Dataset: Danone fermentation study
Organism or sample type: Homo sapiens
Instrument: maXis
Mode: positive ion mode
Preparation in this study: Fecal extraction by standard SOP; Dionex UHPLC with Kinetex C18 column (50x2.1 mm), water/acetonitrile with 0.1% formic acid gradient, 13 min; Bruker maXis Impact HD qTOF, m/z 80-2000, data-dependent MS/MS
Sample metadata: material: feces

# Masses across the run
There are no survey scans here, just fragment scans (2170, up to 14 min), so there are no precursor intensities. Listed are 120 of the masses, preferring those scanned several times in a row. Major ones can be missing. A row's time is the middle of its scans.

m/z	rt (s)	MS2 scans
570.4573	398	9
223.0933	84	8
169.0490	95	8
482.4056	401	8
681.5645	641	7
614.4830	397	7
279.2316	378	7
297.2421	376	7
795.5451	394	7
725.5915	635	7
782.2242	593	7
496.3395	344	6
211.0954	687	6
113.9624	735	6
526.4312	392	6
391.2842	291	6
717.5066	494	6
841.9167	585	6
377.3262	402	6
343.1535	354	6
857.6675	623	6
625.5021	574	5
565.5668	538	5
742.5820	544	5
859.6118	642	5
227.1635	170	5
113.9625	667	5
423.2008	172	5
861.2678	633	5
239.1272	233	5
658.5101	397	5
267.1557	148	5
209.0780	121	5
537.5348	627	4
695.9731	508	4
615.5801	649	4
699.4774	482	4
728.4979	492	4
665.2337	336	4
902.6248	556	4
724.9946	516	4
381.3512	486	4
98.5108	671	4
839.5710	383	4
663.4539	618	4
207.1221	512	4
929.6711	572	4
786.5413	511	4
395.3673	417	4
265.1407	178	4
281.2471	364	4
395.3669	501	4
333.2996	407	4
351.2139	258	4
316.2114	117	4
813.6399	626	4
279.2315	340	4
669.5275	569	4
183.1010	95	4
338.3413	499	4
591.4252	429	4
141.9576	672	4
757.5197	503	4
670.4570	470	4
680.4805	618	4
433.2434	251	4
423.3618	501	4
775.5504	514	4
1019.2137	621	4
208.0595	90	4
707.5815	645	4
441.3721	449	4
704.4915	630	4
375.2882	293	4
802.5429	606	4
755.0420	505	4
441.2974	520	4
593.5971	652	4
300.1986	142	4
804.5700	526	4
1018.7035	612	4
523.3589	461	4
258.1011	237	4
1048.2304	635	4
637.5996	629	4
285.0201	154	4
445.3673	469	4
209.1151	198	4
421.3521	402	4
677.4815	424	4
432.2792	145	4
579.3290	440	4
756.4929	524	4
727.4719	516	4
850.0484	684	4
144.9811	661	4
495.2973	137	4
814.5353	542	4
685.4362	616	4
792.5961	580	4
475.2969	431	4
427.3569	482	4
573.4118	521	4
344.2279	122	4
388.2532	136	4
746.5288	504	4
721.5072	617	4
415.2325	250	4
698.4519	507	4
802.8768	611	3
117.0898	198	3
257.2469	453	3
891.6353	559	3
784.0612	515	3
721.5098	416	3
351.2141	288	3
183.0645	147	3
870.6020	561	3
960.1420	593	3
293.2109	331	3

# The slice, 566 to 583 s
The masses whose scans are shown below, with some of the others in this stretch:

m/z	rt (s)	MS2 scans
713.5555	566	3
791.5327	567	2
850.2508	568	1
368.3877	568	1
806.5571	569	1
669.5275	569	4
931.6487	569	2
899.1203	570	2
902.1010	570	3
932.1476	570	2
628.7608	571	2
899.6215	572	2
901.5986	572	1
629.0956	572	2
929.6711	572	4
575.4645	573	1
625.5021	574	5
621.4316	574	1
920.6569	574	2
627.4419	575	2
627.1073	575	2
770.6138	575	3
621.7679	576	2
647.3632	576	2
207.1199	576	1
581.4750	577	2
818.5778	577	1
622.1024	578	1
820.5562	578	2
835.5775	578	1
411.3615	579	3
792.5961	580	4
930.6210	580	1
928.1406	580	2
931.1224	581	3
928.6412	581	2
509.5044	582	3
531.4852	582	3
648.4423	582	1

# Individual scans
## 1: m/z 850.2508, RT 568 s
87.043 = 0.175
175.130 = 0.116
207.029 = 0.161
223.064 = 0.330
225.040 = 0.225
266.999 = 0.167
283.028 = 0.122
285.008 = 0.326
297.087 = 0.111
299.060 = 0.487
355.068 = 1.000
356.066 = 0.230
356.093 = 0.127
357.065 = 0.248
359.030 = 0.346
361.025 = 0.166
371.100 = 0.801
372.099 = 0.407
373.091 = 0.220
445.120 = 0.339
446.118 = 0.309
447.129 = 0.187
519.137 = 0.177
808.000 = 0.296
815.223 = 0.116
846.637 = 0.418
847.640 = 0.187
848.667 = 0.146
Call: Likely siloxane background ion.

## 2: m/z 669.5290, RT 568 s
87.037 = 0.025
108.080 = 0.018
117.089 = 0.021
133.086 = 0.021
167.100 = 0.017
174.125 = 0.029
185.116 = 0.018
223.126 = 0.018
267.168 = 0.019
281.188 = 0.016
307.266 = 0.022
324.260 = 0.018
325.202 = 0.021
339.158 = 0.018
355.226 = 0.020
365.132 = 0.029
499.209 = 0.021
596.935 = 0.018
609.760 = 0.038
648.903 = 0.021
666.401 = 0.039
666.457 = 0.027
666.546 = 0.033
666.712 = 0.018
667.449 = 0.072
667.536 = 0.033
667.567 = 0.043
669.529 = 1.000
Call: By mass alone: 133.086 C6H13O3+, 108.080 C7H10N+. Commonly read as 133.086 (polyethylene glycol unit), though other structures fit.

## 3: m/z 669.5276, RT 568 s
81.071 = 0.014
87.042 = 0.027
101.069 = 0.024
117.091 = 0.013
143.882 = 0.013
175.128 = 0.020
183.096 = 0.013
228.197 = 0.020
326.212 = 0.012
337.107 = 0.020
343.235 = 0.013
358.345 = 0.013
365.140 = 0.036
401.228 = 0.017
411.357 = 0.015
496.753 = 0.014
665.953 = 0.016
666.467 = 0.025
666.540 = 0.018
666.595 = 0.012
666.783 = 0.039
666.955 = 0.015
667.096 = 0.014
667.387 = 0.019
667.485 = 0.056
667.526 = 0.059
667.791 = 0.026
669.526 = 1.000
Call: By mass alone: 117.091 C6H13O2+, 101.069 C4H9N2O+.

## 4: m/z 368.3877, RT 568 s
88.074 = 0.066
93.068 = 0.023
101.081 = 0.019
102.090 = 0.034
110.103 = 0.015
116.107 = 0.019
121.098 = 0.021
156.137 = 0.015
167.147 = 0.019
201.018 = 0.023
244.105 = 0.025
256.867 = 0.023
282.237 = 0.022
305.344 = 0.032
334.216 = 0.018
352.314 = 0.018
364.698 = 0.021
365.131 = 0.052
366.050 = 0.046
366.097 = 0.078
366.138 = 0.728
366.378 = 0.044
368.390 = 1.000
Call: Best ion formula, uncertain: C24H50NO+. The call may need more than this one scan.

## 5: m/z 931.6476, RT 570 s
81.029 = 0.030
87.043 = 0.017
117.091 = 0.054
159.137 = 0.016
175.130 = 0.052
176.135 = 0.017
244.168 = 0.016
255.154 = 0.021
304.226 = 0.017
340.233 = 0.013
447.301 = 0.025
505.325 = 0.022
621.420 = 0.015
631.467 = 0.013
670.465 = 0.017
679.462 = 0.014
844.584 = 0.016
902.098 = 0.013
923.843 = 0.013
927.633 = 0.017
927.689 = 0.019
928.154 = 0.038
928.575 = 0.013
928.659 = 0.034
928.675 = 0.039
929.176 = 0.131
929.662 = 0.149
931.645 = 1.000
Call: By mass alone: 87.043 C4H7O2+.

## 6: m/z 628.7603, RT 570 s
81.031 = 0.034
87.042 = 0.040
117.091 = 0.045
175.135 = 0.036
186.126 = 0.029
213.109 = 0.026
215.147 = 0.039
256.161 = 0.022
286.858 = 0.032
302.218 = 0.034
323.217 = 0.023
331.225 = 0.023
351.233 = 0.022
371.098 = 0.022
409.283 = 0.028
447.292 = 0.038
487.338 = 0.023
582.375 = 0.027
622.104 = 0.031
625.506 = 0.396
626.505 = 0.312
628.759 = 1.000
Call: Likely inorganic or metal-containing ion. This scan alone may not settle the call.

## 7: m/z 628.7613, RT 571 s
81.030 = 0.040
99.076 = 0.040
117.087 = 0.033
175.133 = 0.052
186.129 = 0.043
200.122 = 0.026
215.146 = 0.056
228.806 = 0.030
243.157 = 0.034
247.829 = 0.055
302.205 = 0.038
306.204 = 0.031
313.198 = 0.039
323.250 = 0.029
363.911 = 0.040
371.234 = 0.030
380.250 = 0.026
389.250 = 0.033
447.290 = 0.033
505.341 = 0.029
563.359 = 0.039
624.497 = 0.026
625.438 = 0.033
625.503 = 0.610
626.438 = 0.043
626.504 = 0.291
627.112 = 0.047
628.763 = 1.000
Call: Likely inorganic or metal-containing ion. This scan alone may not settle the call.

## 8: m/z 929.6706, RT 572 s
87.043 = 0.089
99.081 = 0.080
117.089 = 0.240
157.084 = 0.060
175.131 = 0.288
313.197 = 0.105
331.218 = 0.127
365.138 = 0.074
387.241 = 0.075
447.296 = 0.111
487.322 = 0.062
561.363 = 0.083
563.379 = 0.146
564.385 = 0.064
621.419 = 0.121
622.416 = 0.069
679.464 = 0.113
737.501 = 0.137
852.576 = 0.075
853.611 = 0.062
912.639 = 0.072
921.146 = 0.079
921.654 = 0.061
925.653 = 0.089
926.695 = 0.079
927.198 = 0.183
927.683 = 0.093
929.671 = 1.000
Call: Losses from the precursor: NH3 to 912.639. By mass alone: 99.081 C6H11O+, 87.043 C4H7O2+.

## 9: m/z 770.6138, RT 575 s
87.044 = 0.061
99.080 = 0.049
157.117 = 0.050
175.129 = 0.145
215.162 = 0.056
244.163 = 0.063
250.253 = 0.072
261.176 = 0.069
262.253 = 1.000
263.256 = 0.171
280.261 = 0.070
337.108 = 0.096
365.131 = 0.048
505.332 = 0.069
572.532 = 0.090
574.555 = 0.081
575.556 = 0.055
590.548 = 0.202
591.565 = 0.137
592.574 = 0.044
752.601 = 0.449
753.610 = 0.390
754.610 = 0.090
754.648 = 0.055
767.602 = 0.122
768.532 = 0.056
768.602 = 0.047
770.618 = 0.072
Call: Ion C44H84NO9+, likely [M+H]+ of C44H83NO9; structure open.
Peak formulas, by exact mass: 770.618 precursor; 753.610 C44H83NO8+•; 752.601 C44H82NO8+; 591.565 C39H75O3+; 590.548 C38H72NO3+; 575.556 C42H71+; 574.555 C38H72NO2+; 505.332 C26H49O9+; 280.261 C18H34NO+; 262.253 C18H32N+; 250.253 C17H32N+; 215.162 C12H23O3+; 99.080 C6H11O+; 87.044 C4H7O2+

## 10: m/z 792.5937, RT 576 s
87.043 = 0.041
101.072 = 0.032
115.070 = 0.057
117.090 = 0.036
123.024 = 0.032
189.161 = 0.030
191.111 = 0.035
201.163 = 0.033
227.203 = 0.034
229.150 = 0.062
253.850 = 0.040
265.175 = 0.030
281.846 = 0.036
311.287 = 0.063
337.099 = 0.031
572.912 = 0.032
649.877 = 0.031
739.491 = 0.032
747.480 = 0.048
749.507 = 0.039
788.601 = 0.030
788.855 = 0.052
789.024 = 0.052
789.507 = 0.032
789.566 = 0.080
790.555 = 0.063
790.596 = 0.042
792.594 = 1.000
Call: Appears at about the same time as scan 9, and together they fit one molecule, C44H83NO9, as [M+H]+ there and [M+Na]+ here. The ion is then C44H83NNaO9+.

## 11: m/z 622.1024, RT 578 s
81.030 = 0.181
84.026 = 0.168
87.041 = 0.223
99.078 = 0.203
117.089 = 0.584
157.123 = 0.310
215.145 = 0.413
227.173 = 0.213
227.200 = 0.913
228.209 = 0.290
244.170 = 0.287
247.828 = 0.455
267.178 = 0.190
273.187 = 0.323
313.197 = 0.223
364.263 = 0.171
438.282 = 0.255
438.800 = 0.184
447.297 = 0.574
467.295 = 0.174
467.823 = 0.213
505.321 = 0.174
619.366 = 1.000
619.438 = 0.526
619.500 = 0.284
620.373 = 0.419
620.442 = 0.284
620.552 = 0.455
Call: By mass alone: 157.123 C9H17O2+.

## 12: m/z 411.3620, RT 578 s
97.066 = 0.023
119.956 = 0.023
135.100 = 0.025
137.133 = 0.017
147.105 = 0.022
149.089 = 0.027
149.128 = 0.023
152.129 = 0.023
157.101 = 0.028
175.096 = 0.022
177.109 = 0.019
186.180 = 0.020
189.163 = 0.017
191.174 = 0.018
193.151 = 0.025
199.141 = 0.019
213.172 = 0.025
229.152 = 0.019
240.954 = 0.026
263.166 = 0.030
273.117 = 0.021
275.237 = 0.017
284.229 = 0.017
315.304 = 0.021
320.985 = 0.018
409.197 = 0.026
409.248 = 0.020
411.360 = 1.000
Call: Best ion formula, uncertain: C29H47O+. This scan alone may not settle the call.

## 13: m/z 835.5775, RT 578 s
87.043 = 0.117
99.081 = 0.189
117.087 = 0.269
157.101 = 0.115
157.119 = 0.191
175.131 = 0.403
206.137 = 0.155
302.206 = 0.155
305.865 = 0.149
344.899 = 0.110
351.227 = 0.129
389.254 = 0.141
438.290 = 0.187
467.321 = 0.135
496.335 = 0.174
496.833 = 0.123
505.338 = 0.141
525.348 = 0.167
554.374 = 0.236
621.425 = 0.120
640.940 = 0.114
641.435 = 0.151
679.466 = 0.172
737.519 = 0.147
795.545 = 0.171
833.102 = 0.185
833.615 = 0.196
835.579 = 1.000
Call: By mass alone: 157.101 C12H13+, 99.081 C6H11O+, 87.043 C4H7O2+.

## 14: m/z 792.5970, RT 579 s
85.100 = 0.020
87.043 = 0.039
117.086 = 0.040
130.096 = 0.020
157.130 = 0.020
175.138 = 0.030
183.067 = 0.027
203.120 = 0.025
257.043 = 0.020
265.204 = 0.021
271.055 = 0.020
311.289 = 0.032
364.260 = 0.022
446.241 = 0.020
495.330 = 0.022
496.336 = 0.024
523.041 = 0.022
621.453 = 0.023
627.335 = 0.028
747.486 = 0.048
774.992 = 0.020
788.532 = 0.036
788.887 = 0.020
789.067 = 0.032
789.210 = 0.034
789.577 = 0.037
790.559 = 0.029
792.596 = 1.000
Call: Comes out with scan 9, and the two masses fit one molecule, C44H83NO9, as [M+H]+ there and [M+Na]+ here. The ion is then C44H83NNaO9+.

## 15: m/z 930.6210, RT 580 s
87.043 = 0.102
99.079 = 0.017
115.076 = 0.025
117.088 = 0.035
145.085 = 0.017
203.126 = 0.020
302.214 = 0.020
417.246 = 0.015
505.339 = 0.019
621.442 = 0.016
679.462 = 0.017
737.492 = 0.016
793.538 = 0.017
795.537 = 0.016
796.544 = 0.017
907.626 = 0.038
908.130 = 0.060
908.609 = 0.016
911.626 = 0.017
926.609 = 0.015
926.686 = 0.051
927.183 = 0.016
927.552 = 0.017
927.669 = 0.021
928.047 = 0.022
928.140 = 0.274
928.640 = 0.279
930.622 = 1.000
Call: By mass alone: 115.076 C6H11O2+, 87.043 C4H7O2+.

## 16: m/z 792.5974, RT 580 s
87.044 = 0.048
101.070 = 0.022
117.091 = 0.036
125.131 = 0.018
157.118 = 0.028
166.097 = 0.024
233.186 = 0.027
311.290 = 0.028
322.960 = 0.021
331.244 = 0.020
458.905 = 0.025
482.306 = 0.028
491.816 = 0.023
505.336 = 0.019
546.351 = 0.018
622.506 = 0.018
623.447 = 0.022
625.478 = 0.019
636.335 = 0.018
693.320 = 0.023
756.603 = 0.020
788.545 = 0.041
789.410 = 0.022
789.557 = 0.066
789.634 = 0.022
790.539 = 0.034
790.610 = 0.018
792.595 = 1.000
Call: Elutes with scan 9, and the two masses fit one molecule, C44H83NO9, as [M+H]+ there and [M+Na]+ here. That would make the ion C44H83NNaO9+.

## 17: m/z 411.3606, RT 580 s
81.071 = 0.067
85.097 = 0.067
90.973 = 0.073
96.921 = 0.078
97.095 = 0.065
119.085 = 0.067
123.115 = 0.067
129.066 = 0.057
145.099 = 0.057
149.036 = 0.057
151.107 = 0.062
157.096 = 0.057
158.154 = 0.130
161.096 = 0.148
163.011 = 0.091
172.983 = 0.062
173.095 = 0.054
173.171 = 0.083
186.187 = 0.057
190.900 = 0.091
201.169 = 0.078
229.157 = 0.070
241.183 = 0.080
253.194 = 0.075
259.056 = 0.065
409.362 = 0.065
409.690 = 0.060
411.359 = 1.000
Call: Ion formula C29H47O+; adduct and structure open. This scan alone may not settle the call.

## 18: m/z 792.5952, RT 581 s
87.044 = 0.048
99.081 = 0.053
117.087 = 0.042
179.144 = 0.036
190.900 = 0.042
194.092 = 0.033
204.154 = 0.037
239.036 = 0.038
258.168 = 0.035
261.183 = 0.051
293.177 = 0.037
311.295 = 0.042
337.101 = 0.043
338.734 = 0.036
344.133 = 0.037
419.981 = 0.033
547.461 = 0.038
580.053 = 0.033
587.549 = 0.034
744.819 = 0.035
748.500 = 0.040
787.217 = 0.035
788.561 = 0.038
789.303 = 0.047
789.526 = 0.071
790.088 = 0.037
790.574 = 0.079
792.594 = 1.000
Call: Elutes with scan 9, and the two masses fit one molecule, C44H83NO9, as [M+H]+ there and [M+Na]+ here. The ion is then C44H83NNaO9+.

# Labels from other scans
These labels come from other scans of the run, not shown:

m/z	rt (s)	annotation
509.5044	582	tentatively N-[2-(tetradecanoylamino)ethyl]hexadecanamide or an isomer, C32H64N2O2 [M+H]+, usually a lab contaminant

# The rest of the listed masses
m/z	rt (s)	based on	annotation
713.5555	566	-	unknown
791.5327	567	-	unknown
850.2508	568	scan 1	probably a siloxane background ion
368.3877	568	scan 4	tentatively C24H50NO+
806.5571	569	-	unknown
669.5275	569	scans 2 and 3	unknown
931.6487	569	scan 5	unknown
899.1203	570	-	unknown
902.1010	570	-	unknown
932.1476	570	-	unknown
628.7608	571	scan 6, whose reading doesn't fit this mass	unknown
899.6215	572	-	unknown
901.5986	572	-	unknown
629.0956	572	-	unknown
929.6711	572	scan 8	unknown
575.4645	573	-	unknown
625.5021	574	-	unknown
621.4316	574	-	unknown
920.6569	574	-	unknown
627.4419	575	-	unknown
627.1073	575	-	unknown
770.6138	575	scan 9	probably C44H83NO9 [M+H]+
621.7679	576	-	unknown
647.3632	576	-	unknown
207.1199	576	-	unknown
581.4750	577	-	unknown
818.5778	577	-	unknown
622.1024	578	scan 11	unknown
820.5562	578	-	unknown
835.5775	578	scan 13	unknown
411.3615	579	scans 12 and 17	tentatively C29H47O+
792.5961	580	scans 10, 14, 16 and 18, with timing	probably [M+Na]+ of the molecule that gives 770.6138 (C44H83NO9)
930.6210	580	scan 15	unknown
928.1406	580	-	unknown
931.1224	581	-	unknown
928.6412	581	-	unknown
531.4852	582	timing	probably [M+Na]+ of the molecule that gives 509.5044 (C32H64N2O2), usually a lab contaminant
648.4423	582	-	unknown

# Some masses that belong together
- At 575 s, 2 masses probably come from one molecule, C44H83NO9: 770.6138 [M+H]+ and 792.5961 [M+Na]+.
- At 582 s, 2 masses probably come from one molecule, tentatively N-[2-(tetradecanoylamino)ethyl]hexadecanamide or an isomer (C32H64N2O2), usually a lab contaminant: 509.5044 [M+H]+ and 531.4852 [M+Na]+.